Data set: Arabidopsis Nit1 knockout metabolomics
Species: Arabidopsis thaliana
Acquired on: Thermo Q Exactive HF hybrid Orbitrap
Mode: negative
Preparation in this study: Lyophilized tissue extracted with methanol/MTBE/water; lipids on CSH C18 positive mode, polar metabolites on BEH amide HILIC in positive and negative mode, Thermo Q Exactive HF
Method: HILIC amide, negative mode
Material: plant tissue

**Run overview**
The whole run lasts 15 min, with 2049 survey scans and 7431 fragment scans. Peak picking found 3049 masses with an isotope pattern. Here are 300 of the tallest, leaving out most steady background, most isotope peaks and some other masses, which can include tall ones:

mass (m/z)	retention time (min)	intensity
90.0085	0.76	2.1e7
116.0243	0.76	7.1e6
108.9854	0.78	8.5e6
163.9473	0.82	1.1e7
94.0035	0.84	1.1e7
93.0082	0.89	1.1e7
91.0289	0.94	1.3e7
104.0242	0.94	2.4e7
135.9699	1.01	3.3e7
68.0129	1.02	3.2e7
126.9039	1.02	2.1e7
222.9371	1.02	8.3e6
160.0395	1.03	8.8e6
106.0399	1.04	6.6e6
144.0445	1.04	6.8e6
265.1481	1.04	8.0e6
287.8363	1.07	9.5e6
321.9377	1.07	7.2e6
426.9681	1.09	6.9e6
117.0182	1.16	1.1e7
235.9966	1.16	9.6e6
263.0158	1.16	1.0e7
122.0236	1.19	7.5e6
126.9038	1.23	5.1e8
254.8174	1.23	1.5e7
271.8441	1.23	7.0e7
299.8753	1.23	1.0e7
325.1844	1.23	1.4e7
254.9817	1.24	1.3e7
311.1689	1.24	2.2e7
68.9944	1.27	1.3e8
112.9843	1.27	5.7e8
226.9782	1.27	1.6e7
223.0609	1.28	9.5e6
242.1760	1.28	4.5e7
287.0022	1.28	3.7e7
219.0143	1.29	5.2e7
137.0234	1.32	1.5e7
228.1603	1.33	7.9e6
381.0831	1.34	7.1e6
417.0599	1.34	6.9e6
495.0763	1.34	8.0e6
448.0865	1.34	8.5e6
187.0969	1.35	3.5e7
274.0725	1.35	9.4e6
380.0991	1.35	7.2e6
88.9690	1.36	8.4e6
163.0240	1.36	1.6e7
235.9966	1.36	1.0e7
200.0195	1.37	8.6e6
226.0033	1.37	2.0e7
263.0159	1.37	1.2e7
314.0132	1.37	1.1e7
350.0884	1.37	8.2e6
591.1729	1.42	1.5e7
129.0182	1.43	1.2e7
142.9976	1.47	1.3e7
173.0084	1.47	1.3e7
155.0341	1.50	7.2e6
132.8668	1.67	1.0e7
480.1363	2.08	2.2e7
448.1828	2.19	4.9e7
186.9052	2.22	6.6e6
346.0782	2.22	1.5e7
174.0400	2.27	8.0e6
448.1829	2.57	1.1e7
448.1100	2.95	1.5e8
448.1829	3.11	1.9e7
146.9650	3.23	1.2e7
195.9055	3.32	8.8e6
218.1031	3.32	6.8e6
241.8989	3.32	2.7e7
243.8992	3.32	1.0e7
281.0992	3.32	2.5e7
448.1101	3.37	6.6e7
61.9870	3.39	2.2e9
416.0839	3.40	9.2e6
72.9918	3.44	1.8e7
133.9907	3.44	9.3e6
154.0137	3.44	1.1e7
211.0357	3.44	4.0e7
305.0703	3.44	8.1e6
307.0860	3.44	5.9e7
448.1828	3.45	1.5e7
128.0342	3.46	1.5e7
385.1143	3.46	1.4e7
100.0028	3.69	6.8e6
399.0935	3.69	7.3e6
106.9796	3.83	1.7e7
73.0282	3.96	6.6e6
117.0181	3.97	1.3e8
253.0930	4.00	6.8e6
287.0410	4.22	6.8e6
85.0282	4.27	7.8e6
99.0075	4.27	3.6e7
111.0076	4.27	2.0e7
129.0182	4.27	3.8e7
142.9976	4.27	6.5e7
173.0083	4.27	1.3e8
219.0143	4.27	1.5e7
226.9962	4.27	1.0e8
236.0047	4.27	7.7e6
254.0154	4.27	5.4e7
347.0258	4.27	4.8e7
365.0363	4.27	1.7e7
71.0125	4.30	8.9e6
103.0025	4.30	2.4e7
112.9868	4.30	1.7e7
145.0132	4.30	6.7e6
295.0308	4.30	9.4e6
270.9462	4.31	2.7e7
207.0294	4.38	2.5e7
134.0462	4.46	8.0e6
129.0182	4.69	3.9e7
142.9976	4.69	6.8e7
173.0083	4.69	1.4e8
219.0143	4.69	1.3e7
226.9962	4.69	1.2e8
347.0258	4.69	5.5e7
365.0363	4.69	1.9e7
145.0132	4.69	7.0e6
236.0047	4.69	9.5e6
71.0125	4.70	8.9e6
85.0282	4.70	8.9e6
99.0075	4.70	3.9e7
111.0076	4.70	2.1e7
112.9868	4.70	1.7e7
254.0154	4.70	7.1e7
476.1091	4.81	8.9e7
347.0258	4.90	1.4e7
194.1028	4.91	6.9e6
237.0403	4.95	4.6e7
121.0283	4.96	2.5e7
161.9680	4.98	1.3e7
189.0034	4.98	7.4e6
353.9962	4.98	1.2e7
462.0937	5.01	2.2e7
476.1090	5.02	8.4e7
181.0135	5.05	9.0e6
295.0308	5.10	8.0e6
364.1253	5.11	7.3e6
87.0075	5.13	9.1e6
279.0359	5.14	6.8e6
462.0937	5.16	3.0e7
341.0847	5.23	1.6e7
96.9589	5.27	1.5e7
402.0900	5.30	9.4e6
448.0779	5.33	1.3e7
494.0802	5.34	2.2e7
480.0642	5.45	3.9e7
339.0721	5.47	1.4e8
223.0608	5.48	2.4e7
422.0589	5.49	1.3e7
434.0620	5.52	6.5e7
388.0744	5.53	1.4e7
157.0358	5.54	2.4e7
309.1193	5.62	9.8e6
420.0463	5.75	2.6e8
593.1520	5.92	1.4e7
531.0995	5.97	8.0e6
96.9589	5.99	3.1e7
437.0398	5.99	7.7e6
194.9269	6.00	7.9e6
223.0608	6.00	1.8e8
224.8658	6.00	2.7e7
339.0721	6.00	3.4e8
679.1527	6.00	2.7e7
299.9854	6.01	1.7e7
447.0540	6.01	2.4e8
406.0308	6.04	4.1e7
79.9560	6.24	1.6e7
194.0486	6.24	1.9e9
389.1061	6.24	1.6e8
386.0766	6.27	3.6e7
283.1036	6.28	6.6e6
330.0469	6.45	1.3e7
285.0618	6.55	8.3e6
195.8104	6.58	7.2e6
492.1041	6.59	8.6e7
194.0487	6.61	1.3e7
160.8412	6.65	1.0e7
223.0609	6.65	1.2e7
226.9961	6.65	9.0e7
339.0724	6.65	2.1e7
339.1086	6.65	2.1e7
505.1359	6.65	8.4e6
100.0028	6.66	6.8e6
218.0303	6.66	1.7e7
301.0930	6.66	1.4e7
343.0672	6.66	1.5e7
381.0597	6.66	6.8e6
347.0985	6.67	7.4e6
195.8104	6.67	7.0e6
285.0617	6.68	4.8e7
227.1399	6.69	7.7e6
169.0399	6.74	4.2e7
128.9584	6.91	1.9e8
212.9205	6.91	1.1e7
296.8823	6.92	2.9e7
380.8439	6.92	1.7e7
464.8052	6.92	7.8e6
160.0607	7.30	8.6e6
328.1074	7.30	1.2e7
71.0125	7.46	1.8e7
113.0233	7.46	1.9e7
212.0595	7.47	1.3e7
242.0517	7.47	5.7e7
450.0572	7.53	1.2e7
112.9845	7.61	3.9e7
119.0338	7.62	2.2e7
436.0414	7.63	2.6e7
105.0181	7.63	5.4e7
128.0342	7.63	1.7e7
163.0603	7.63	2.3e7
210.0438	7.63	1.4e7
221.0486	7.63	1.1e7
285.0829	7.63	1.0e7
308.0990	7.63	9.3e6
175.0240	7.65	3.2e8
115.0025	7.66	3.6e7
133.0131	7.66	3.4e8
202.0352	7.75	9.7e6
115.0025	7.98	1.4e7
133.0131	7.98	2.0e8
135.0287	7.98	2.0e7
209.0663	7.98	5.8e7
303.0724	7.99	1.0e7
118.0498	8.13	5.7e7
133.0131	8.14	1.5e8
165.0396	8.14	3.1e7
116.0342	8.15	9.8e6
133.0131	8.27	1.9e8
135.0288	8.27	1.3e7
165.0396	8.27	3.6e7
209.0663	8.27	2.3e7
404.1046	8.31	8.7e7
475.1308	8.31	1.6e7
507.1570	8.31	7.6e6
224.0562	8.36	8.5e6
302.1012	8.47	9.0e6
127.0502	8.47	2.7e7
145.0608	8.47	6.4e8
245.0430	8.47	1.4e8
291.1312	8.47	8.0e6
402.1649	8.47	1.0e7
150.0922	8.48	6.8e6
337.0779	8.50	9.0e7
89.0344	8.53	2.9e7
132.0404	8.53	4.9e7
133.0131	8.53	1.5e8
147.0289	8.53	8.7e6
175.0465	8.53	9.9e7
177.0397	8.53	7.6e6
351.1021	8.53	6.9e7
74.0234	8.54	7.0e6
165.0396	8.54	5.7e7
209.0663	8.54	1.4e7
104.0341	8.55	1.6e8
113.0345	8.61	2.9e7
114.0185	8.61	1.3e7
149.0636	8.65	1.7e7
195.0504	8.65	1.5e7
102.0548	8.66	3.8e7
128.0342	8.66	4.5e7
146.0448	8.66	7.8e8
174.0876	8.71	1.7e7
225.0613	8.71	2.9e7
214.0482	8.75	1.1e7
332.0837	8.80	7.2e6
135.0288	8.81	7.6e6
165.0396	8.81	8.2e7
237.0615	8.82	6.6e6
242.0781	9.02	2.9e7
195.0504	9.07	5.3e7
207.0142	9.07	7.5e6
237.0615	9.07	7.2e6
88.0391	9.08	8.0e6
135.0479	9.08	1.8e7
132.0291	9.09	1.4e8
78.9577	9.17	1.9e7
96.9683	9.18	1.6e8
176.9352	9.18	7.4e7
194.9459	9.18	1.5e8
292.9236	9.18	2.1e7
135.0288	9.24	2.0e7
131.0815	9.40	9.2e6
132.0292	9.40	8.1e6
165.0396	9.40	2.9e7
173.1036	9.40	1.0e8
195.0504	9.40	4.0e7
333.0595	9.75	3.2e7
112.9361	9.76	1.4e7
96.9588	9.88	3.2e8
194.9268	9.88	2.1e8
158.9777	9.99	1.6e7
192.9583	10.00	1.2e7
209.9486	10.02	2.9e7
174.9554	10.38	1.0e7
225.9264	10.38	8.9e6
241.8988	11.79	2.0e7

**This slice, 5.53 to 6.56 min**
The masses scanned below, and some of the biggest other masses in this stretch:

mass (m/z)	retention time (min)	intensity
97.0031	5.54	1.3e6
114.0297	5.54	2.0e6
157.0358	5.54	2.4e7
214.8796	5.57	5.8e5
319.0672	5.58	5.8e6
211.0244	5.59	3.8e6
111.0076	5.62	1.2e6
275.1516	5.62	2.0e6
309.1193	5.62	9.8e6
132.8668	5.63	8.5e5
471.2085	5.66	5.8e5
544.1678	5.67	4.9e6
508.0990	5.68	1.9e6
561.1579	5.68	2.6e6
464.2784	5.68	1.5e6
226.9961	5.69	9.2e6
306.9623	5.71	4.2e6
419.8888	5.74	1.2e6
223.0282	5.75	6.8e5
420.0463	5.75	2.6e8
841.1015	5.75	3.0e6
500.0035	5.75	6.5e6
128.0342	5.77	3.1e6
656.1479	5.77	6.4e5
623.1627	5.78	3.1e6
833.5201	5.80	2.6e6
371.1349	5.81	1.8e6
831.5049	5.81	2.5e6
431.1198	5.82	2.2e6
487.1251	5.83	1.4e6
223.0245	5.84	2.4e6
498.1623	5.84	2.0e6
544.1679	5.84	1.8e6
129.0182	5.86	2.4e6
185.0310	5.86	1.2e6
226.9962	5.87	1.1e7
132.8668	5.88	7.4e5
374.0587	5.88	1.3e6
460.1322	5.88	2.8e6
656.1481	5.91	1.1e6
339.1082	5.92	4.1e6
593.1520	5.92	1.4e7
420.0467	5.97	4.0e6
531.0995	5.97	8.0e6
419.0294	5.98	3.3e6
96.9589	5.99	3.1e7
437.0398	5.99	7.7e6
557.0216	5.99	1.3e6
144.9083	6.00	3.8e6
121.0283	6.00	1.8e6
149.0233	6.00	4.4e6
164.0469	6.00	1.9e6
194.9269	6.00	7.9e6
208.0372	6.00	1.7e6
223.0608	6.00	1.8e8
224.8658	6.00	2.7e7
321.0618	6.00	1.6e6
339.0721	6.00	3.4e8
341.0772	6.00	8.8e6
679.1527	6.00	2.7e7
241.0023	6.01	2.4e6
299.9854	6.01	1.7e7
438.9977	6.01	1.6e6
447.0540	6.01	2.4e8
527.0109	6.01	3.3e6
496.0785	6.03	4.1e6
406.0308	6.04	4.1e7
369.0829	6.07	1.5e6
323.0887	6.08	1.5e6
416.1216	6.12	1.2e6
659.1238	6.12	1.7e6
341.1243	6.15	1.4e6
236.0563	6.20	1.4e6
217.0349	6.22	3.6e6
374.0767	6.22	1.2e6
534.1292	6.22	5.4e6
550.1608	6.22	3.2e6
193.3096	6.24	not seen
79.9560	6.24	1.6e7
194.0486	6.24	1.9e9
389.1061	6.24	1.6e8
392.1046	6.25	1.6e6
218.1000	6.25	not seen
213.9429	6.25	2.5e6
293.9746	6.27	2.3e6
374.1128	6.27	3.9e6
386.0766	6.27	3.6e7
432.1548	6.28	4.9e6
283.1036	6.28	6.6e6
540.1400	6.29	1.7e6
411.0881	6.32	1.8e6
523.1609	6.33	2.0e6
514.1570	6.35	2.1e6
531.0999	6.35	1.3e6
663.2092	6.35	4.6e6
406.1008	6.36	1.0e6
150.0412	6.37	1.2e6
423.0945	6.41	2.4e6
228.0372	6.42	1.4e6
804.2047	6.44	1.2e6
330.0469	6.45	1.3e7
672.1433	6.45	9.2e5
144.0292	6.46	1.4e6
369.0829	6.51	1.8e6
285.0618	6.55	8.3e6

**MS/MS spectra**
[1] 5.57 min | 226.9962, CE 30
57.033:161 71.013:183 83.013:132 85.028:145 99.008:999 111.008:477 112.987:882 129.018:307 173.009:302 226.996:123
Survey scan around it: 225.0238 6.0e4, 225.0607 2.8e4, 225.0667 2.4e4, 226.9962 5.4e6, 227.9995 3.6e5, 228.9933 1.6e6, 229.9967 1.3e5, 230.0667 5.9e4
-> Ion C6H8ClO7-, likely [M-H]- of C6H9ClO7; structure open.
Peak assignments:
- m/z 57.033 C3H5O-
- m/z 71.013 C3H3O2-
- m/z 83.013 C4H3O2-
- m/z 85.028 C4H5O2-
- m/z 99.008 C4H3O3-
- m/z 111.008 C5H3O3-
- m/z 112.987 C4HO4-
- m/z 129.018 C5H5O4- (loss of CH3ClO3)
- m/z 173.009 C6H5O6-
- m/z 226.996 precursor
Ranked candidates:
- O=C1OC(C(O)CO)C2(O)OC12O as [M+Cl]- (0.08)
- 5-[(1S)-1,2-dihydroxyethyl]-4-hydroperoxyoxolane-2,3-dione, O=C1OC(C(O)CO)C(OO)C1=O as [M+Cl]- (0.07)
- 5-[(1S)-1,2-dihydroxyethyl]-3,3-dihydroxyoxolane-2,4-dione, O=C1OC(C(O)CO)C(=O)C1(O)O as [M+Cl]- (0.06)
- O=C(O)C(O)C(O)C(Cl)C(O)C(=O)O as [M-H]- (in silico) (0.04)
- none of these (0.75)

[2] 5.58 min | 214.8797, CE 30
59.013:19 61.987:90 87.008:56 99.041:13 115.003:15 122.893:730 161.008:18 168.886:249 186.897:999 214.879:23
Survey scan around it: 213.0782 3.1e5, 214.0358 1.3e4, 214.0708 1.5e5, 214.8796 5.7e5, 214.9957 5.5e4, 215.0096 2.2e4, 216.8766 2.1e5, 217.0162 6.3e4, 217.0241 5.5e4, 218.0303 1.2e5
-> Likely inorganic or metal-containing ion.

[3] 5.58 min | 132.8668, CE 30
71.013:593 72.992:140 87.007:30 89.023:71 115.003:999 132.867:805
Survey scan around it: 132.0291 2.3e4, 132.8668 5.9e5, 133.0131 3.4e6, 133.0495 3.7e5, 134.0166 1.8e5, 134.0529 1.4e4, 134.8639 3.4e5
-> No confident match or formula. The spectrum may be mixed.

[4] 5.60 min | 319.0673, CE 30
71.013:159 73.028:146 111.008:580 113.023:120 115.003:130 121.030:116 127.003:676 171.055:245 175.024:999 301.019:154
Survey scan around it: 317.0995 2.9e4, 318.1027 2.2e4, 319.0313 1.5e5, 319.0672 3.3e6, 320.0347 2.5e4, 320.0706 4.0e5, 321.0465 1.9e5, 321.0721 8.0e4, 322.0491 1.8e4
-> By mass alone: 127.003 C5H3O4-, 115.003 C4H3O4-, 113.023 C5H5O3-, 111.008 C5H3O3-, 73.028 C3H5O2-, 71.013 C3H3O2-. Tentative formulas, best first: C13H11N4O6- 0.12.

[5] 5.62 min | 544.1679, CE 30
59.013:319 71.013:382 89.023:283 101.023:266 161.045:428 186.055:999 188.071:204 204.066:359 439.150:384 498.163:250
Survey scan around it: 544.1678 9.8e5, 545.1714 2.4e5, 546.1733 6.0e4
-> Best ion formula, uncertain: C23H30NO14-.
Peak assignments:
- m/z 59.013 C2H3O2-
- m/z 71.013 C3H3O2-
- m/z 89.023 C3H5O3-
- m/z 101.023 C4H5O3-
- m/z 161.045 C6H9O5-
- m/z 186.055 C11H8NO2-
- m/z 188.071 C11H10NO2-
- m/z 204.066 C11H10NO3-

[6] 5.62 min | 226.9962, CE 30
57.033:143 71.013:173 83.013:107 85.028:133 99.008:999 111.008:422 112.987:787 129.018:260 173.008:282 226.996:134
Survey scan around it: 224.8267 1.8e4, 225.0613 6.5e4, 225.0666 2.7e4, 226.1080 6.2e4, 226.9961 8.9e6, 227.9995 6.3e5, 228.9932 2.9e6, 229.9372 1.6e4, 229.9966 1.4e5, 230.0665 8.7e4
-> Ion C6H8ClO7-, likely [M-H]- of C6H9ClO7; structure open.
Peak assignments:
- m/z 57.033 C3H5O-
- m/z 71.013 C3H3O2-
- m/z 83.013 C4H3O2-
- m/z 85.028 C4H5O2-
- m/z 99.008 C4H3O3-
- m/z 111.008 C5H3O3-
- m/z 112.987 C4HO4-
- m/z 129.018 C5H5O4- (loss of CH3ClO3)
- m/z 173.008 C6H5O6-
- m/z 226.996 precursor
Ranked candidates:
- O=C1OC(C(O)CO)C2(O)OC12O as [M+Cl]- (0.08)
- 5-[(1S)-1,2-dihydroxyethyl]-4-hydroperoxyoxolane-2,3-dione, O=C1OC(C(O)CO)C(OO)C1=O as [M+Cl]- (0.07)
- 5-[(1S)-1,2-dihydroxyethyl]-3,3-dihydroxyoxolane-2,4-dione, O=C1OC(C(O)CO)C(=O)C1(O)O as [M+Cl]- (0.06)
- O=C(O)C(O)C(O)C(Cl)C(O)C(=O)O as [M-H]- (in silico) (0.04)
- none of these (0.75)

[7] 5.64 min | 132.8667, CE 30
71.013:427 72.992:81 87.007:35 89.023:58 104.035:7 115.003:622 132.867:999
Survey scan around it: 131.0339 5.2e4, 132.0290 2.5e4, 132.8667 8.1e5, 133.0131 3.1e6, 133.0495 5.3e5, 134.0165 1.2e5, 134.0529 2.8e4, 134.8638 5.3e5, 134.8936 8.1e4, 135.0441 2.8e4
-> Unknown. The spectrum may be mixed.

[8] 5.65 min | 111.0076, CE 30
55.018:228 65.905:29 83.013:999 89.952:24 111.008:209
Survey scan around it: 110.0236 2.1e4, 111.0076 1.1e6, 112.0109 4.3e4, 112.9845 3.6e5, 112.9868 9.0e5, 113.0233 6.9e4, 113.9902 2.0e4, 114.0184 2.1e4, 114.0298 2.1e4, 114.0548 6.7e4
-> Ion C5H3O3-, likely [M-H]- of C5H4O3; structure open.
Peak assignments:
- m/z 55.018 C3H3O- (loss of C2O2)
- m/z 83.013 C4H3O2- (loss of CO)
- m/z 111.008 precursor

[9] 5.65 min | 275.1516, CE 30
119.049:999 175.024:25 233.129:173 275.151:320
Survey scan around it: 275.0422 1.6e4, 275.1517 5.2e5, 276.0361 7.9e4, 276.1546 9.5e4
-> [M-H]- of C14H20N4O2, probably Coumaroyl agmatine, NC(N)=NCCCCNC(=O)C=Cc1ccc(O)cc1. Likely class: Cinnamic acids and derivatives.
Peak assignments:
- m/z 119.049 C8H7O- (*C=Cc1ccc(O)cc1)
- m/z 275.151 precursor
Ranked candidates for C14H20N4O2 [M-H]-:
- Coumaroyl agmatine, NC(N)=NCCCCNC(=O)C=Cc1ccc(O)cc1 (0.76)
- none of these (0.24)

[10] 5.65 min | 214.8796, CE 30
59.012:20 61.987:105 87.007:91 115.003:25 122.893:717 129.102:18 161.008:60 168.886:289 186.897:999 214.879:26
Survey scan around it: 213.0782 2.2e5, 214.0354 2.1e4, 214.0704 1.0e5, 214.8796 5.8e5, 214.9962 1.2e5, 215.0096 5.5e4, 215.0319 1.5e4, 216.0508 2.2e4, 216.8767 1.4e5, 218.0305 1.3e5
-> Likely inorganic or metal-containing ion.

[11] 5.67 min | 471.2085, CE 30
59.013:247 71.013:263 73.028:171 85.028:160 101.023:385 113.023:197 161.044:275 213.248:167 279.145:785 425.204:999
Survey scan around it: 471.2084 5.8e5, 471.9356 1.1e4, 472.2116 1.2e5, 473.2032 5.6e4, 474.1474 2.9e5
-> Best ion formula, uncertain: C19H35O13-.

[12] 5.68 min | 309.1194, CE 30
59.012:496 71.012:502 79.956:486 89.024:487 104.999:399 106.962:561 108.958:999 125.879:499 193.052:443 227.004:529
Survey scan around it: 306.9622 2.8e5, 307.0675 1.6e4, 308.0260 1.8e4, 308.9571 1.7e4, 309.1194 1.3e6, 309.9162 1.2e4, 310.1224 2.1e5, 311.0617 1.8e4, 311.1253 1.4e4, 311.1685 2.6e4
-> Best ion formula, uncertain: C12H21O9-. A better scan would help confirm this.

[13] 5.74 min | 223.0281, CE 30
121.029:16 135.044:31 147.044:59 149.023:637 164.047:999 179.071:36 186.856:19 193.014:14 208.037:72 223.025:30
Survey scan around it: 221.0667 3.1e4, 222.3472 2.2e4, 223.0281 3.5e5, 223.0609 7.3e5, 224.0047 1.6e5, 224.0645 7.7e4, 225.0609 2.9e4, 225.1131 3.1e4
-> Best ion formula, uncertain: C7H11O6S-. This spectrum alone may not be enough to confirm it. Much of the strong signal is not assigned to this ion. The spectrum may be mixed.

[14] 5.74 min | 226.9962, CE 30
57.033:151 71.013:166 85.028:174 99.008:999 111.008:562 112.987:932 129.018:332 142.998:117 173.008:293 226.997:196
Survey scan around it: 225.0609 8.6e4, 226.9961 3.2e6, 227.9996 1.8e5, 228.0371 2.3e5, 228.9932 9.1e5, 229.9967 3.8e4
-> Ion C6H8ClO7-, likely [M-H]- of C6H9ClO7; structure open.
Peak assignments:
- m/z 57.033 C3H5O-
- m/z 71.013 C3H3O2-
- m/z 85.028 C4H5O2-
- m/z 99.008 C4H3O3-
- m/z 111.008 C5H3O3-
- m/z 112.987 C4HO4-
- m/z 129.018 C5H5O4- (loss of CH3ClO3)
- m/z 142.998 C5H3O5-
- m/z 173.008 C6H5O6-
- m/z 226.997 precursor
Ranked candidates:
- O=C1OC(C(O)CO)C2(O)OC12O as [M+Cl]- (0.08)
- 5-[(1S)-1,2-dihydroxyethyl]-4-hydroperoxyoxolane-2,3-dione, O=C1OC(C(O)CO)C(OO)C1=O as [M+Cl]- (0.07)
- 5-[(1S)-1,2-dihydroxyethyl]-3,3-dihydroxyoxolane-2,4-dione, O=C1OC(C(O)CO)C(=O)C1(O)O as [M+Cl]- (0.06)
- O=C(O)C(O)C(O)C(Cl)C(O)C(=O)O as [M-H]- (in silico) (0.04)
- none of these (0.75)

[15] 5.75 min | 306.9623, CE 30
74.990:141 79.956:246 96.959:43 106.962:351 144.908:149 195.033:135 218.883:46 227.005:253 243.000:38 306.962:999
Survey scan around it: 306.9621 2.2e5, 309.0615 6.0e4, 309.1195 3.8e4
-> Likely magnesium adduct ion: MgC10H4N2O6Cl-.

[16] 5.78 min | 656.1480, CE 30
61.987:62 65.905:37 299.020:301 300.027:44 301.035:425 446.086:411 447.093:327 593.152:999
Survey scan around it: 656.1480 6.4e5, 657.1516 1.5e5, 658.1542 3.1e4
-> Tentative formulas, best first: C38H27NO8P- 0.27; C28H34NO13S2- 0.09.

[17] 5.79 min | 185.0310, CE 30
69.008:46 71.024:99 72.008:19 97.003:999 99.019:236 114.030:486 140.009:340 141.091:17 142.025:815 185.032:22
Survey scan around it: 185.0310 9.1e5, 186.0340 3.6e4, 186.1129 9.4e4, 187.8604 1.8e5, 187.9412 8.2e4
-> Best ion formula, uncertain: C5H5N4O4-.
Peak assignments:
- m/z 69.008 C2HN2O-
- m/z 71.024 C2H3N2O-
- m/z 97.003 C3HN2O2- (loss of C2H4N2O2)
- m/z 99.019 C3H3N2O2- (loss of C2H2N2O2)
- m/z 114.030 C3H4N3O2- (loss of C2HNO2)
- m/z 140.009 C4H2N3O3- (loss of CH3NO)
- m/z 142.025 C4H4N3O3- (loss of HNCO)

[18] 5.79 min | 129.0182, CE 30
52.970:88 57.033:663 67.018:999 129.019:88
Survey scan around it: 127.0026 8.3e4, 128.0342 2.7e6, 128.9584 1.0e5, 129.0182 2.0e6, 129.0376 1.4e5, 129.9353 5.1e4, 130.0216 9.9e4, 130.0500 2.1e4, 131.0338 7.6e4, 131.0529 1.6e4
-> Best ion formula, uncertain: C5H5O4-.
Peak assignments:
- m/z 57.033 C3H5O- (loss of C2O3)
- m/z 67.018 C4H3O- (loss of CH2O3)
- m/z 129.019 precursor

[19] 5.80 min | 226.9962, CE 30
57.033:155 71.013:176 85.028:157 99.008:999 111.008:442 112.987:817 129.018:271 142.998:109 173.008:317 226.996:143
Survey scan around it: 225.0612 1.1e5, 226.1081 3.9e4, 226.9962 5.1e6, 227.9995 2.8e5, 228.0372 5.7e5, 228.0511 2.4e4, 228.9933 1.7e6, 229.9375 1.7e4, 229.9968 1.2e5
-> Ion C6H8ClO7-, likely [M-H]- of C6H9ClO7; structure open.
Peak assignments:
- m/z 57.033 C3H5O-
- m/z 71.013 C3H3O2-
- m/z 85.028 C4H5O2-
- m/z 99.008 C4H3O3-
- m/z 111.008 C5H3O3-
- m/z 112.987 C4HO4-
- m/z 129.018 C5H5O4- (loss of CH3ClO3)
- m/z 142.998 C5H3O5-
- m/z 173.008 C6H5O6-
- m/z 226.996 precursor
Ranked candidates:
- O=C1OC(C(O)CO)C2(O)OC12O as [M+Cl]- (0.08)
- 5-[(1S)-1,2-dihydroxyethyl]-4-hydroperoxyoxolane-2,3-dione, O=C1OC(C(O)CO)C(OO)C1=O as [M+Cl]- (0.07)
- 5-[(1S)-1,2-dihydroxyethyl]-3,3-dihydroxyoxolane-2,4-dione, O=C1OC(C(O)CO)C(=O)C1(O)O as [M+Cl]- (0.06)
- O=C(O)C(O)C(O)C(Cl)C(O)C(=O)O as [M-H]- (in silico) (0.04)
- none of these (0.75)

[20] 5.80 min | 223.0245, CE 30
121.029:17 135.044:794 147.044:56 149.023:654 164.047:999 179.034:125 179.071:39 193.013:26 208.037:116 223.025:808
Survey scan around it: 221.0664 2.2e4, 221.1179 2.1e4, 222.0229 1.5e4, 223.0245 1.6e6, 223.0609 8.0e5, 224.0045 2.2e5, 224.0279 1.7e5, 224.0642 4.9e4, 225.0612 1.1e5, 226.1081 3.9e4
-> Ion C10H7O6-, likely [M-H]- of C10H8O6; structure open.
Peak assignments:
- m/z 135.044 C8H7O2- (loss of C2O4)
- m/z 149.023 C8H5O3- (loss of C2H2O3)
- m/z 179.034 C9H7O4- (loss of CO2)
- m/z 223.025 precursor

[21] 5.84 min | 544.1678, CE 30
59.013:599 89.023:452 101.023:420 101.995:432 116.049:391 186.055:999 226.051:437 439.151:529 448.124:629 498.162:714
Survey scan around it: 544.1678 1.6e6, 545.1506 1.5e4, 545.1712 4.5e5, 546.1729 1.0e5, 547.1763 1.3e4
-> Best ion formula, uncertain: C23H30NO14-.
Peak assignments:
- m/z 59.013 C2H3O2-
- m/z 89.023 C3H5O3-
- m/z 101.023 C4H5O3-
- m/z 116.049 C8H6N-
- m/z 186.055 C11H8NO2-

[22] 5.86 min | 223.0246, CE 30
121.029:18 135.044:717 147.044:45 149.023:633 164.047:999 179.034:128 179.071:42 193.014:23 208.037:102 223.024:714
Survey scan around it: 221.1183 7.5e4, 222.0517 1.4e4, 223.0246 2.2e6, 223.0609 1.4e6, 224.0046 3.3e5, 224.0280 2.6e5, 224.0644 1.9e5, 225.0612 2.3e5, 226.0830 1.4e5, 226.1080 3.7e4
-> Ion C10H7O6-, likely [M-H]- of C10H8O6; structure open.
Peak assignments:
- m/z 135.044 C8H7O2- (loss of C2O4)
- m/z 149.023 C8H5O3- (loss of C2H2O3)
- m/z 179.034 C9H7O4- (loss of CO2)
- m/z 223.024 precursor

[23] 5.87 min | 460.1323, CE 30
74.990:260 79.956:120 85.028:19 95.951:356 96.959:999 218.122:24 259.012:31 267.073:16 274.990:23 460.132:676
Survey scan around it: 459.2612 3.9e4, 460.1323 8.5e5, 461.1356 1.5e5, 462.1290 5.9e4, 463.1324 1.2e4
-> Unassigned.

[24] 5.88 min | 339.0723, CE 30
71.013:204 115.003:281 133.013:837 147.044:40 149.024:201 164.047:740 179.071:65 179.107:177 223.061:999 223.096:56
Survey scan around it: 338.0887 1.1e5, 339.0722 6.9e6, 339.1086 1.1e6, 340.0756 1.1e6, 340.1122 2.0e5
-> [M-H]- of C15H16O9, probably Sinapoyl malate, COc1cc(C=CC(=O)OC(CC(=O)O)C(=O)O)cc(OC)c1O. Likely class: Cinnamic acids and derivatives.
Peak assignments:
- m/z 71.013 C3H3O2-
- m/z 115.003 C4H3O4- (*C(CC(=O)O)C(=O)O)
- m/z 133.013 C4H5O5- (*OC(CC(=O)O)C(=O)O)
- m/z 147.044 C9H7O2-
- m/z 149.024 C8H5O3-
- m/z 164.047 C9H8O3-•
- m/z 179.071 C10H11O3- (*C=Cc1cc(OC)c(O)c(OC)c1)
- m/z 223.096 C12H15O4-
Ranked candidates for C15H16O9 [M-H]-:
- Sinapoyl malate, COc1cc(C=CC(=O)OC(CC(=O)O)C(=O)O)cc(OC)c1O (0.86)
- none of these (0.14)

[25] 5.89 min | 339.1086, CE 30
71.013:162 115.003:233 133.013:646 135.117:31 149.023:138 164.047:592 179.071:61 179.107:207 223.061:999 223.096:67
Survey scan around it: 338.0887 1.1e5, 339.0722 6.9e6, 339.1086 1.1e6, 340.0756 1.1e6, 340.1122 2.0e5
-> Ion C16H19O8-, likely [M-H]- of C16H20O8; structure open. The spectrum may be mixed.
Peak assignments:
- m/z 71.013 C3H3O2-
- m/z 115.003 C4H3O4-
- m/z 133.013 C4H5O5-
- m/z 149.023 C8H5O3-
- m/z 164.047 C9H8O3-•
- m/z 179.071 C10H11O3-
- m/z 179.107 C11H15O2-
- m/z 223.096 C12H15O4-

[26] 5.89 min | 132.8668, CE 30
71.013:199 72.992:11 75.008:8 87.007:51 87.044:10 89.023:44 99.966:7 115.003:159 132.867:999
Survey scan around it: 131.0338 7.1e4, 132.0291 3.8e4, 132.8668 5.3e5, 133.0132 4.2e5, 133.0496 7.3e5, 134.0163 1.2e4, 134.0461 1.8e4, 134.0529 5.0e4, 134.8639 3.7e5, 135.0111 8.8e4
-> No annotation. The spectrum may be mixed.

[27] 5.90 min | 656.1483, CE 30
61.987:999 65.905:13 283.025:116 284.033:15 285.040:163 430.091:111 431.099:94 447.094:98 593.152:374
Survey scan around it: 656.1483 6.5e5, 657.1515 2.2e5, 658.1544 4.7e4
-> Tentative formulas, best first: C28H34NO13S2- 0.17.

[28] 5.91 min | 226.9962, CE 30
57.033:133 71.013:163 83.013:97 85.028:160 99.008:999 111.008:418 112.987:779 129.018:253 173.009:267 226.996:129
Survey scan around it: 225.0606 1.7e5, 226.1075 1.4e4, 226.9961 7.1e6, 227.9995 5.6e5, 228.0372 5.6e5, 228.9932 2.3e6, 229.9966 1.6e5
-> Ion C6H8ClO7-, likely [M-H]- of C6H9ClO7; structure open.
Peak assignments:
- m/z 57.033 C3H5O-
- m/z 71.013 C3H3O2-
- m/z 83.013 C4H3O2-
- m/z 85.028 C4H5O2-
- m/z 99.008 C4H3O3-
- m/z 111.008 C5H3O3-
- m/z 112.987 C4HO4-
- m/z 129.018 C5H5O4- (loss of CH3ClO3)
- m/z 173.009 C6H5O6-
- m/z 226.996 precursor
Ranked candidates:
- O=C1OC(C(O)CO)C2(O)OC12O as [M+Cl]- (0.08)
- 5-[(1S)-1,2-dihydroxyethyl]-4-hydroperoxyoxolane-2,3-dione, O=C1OC(C(O)CO)C(OO)C1=O as [M+Cl]- (0.07)
- 5-[(1S)-1,2-dihydroxyethyl]-3,3-dihydroxyoxolane-2,4-dione, O=C1OC(C(O)CO)C(=O)C1(O)O as [M+Cl]- (0.06)
- O=C(O)C(O)C(O)C(Cl)C(O)C(=O)O as [M-H]- (in silico) (0.04)
- none of these (0.75)

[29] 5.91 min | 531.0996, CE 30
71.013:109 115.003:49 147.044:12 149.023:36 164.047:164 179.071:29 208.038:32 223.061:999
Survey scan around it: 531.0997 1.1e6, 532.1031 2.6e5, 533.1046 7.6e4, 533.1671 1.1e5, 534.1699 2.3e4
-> By mass alone: 71.013 C3H3O2-. Tentative formulas, best first: C22H27O11S2- 0.25.

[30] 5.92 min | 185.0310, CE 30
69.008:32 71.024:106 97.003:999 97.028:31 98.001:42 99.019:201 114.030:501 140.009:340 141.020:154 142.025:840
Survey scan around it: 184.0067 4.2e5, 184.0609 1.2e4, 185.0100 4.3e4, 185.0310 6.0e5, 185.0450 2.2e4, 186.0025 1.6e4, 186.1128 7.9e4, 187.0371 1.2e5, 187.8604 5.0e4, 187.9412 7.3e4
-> Best ion formula, uncertain: C5H5N4O4-.
Peak assignments:
- m/z 71.024 C2H3N2O-
- m/z 97.003 C3HN2O2- (loss of C2H4N2O2)
- m/z 99.019 C3H3N2O2- (loss of C2H2N2O2)
- m/z 114.030 C3H4N3O2- (loss of C2HNO2)
- m/z 140.009 C4H2N3O3- (loss of CH3NO)
- m/z 142.025 C4H4N3O3- (loss of HNCO)

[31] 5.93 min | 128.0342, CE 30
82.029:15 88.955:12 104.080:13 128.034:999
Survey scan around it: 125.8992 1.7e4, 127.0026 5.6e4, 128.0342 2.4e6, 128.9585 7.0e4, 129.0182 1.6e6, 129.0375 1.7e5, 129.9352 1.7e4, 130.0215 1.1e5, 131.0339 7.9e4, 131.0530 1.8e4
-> Ion formula C5H6NO3-; adduct and structure open. A better scan would help confirm this.

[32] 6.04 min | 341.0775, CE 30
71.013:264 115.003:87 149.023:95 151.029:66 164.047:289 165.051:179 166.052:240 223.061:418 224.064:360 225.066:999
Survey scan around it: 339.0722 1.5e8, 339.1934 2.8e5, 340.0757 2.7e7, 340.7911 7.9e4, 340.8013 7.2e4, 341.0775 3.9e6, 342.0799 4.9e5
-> By mass alone: 115.003 C4H3O4-, 71.013 C3H3O2-.

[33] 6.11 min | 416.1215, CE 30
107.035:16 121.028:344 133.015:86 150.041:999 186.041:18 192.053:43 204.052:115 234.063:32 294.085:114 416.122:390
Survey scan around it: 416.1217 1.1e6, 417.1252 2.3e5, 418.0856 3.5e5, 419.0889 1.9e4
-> Ion C18H18N5O7-, likely [M-H]- of C18H19N5O7; structure open. Likely class: Purine nucleosides.
Peak assignments:
- m/z 121.028 C7H5O2-
- m/z 150.041 C5H4N5O-
- m/z 204.052 C10H8N2O3-•
- m/z 294.085 C16H12N3O3-
- m/z 416.122 precursor

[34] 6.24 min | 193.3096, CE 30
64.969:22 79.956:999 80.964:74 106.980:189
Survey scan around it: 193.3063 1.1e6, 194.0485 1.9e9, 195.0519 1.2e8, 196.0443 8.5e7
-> Likely inorganic or metal-containing ion.

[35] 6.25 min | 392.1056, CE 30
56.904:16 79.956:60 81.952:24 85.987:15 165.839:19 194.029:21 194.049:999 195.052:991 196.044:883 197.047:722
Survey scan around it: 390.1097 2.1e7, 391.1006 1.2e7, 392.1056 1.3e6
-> Tentative formulas, best first: C22H19NO4P- 0.72. Top candidate: [M-H]- of C22H20NO4P.

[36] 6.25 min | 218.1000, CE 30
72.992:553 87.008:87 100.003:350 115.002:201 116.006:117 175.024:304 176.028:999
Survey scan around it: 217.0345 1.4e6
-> Not annotated.

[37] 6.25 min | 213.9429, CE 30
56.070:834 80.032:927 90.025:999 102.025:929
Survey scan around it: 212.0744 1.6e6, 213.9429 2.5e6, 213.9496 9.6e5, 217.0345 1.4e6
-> Likely inorganic or metal-containing ion. A better scan would help confirm this.

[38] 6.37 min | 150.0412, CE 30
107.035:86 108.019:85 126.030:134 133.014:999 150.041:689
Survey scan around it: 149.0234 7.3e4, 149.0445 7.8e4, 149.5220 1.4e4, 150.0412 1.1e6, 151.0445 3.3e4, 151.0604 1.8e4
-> [M-H]- of C5H5N5O; best candidate, uncertain: guanine, Nc1nc(O)c2[nH]cnc2n1. A better scan would help confirm this.
Peak assignments:
- m/z 107.035 C4H3N4- (loss of HNCO)
- m/z 108.019 C4H2N3O- (loss of CH2N2)
- m/z 150.041 precursor
Ranked candidates for C5H5N5O [M-H]-:
- guanine, Nc1nc(O)c2[nH]cnc2n1 (0.59)
- none of these (0.41)

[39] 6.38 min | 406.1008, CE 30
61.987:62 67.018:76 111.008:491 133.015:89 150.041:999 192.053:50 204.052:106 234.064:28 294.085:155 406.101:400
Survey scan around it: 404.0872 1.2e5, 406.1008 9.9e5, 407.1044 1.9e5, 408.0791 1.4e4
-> By mass alone: 111.008 C5H3O3-.

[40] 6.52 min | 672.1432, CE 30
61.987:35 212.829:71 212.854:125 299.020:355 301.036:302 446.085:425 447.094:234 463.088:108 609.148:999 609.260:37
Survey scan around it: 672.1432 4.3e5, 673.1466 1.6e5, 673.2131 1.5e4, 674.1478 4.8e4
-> Tentative formulas, best first: C38H27NO9P- 0.12.

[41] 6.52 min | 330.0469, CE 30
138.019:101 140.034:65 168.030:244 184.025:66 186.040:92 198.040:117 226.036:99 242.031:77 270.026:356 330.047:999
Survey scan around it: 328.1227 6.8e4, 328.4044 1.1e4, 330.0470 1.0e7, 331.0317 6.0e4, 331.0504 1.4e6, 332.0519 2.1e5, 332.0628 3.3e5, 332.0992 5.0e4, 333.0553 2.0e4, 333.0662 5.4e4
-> By mass alone: 140.034 C6H6NO3-.

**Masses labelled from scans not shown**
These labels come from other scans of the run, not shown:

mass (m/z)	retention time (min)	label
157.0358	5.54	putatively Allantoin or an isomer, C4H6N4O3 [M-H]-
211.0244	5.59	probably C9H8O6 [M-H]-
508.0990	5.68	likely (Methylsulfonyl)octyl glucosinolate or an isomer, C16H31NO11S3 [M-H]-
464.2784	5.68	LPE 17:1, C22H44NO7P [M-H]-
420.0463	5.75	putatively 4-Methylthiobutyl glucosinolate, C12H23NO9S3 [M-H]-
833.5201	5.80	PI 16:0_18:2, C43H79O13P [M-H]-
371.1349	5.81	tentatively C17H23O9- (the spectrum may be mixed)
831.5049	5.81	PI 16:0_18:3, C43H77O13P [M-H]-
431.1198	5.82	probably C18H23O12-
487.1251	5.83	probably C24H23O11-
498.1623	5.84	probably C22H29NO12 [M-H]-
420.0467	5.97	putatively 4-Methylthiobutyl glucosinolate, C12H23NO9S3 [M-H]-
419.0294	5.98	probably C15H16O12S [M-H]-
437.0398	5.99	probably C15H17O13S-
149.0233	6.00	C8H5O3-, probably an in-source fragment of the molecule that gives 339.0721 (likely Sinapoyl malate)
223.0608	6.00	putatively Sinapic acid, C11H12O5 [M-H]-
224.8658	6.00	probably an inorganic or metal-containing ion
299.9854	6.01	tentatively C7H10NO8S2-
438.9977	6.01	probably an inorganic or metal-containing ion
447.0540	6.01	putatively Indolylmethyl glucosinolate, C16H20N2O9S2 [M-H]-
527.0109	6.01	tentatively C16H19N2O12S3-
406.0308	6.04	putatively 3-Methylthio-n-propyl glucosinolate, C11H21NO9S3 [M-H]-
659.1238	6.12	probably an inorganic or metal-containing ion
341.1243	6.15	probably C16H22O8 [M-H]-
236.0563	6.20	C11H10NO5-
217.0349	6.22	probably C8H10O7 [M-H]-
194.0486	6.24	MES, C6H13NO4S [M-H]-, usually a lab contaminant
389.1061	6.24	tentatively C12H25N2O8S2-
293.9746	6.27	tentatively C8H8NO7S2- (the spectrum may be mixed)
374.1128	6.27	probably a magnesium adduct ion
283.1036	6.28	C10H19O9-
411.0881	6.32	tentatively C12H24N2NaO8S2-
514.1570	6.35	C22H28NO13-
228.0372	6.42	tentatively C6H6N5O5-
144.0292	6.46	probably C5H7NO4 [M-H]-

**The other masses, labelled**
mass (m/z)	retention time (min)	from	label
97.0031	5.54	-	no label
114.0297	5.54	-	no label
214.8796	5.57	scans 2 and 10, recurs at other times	probably an inorganic or metal-containing ion (perhaps background, or a peak's tail)
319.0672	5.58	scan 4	no label
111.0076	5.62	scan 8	probably C5H4O3 [M-H]-
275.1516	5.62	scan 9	likely Coumaroyl agmatine, C14H20N4O2 [M-H]-
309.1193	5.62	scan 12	tentatively C12H21O9-
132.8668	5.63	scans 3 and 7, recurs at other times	no label (perhaps background, or a peak's tail)
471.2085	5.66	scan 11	tentatively C19H35O13-
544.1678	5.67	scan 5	tentatively C23H30NO14-
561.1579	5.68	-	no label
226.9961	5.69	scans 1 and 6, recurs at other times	probably C6H9ClO7 [M-H]- (perhaps background, or a peak's tail)
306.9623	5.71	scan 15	probably a magnesium adduct ion
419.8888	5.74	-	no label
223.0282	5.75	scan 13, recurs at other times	tentatively C7H11O6S- (the spectrum may be mixed) (perhaps background, or a peak's tail)
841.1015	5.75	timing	probably [2M-H]- of the molecule that gives 420.0463 (putatively 4-Methylthiobutyl glucosinolate)
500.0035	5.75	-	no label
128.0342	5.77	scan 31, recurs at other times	probably C5H6NO3- (perhaps background, or a peak's tail)
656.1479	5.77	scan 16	no label
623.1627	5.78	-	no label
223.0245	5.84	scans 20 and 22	probably C10H8O6 [M-H]-
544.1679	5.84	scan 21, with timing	probably [M+HCOO]- of the molecule that gives 498.1623 (C22H29NO12)
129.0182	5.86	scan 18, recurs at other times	tentatively C5H5O4- (perhaps background, or a peak's tail)
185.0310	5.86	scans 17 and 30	tentatively C5H5N4O4-
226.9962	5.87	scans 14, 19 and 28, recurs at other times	probably C6H9ClO7 [M-H]- (perhaps background, or a peak's tail)
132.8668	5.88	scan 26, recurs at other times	no label (perhaps background, or a peak's tail)
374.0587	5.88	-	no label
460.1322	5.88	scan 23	no label
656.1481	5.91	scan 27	no label
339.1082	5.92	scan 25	probably C16H20O8 [M-H]- (the spectrum may be mixed)
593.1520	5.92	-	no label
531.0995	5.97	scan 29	no label
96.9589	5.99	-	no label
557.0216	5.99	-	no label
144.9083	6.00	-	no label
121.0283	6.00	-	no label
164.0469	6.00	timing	probably an in-source fragment of the molecule that gives 339.0721 (likely Sinapoyl malate)
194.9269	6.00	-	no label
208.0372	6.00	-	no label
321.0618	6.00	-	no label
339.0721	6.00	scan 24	likely Sinapoyl malate, C15H16O9 [M-H]-
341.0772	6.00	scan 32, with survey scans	probably an isotope peak of 339.0721
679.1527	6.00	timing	probably [2M-H]- of the molecule that gives 339.0721 (likely Sinapoyl malate)
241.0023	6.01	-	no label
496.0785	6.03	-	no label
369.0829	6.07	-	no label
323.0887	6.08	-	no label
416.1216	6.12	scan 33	probably C18H19N5O7 [M-H]-
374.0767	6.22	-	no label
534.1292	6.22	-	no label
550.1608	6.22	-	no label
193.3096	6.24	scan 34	probably an inorganic or metal-containing ion (not in the survey scan, so doubtful)
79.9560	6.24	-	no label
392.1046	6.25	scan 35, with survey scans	probably an isotope peak of 389.1061
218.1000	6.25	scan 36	no label
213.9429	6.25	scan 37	probably an inorganic or metal-containing ion
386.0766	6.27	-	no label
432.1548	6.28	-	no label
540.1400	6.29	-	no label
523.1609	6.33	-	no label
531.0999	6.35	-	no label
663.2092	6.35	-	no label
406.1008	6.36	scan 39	no label
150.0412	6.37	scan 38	tentatively guanine, C5H5N5O [M-H]-
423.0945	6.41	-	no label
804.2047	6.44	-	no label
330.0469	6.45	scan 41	no label
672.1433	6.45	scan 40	no label
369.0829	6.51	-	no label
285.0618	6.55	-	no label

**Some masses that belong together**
- At 5.75 min, 2 masses probably come from one molecule, putatively 4-Methylthiobutyl glucosinolate (C12H23NO9S3): 420.0463 [M-H]- and 841.1015 [2M-H]-.
- At 5.84 min, 2 masses probably come from one molecule, C22H29NO12: 498.1623 [M-H]- and 544.1679 [M+HCOO]-.
- At 6.00 min, 4 masses probably come from one molecule, likely Sinapoyl malate (C15H16O9): 339.0721 [M-H]-, 679.1527 [2M-H]-, 149.0233 fragment and 164.0469 fragment.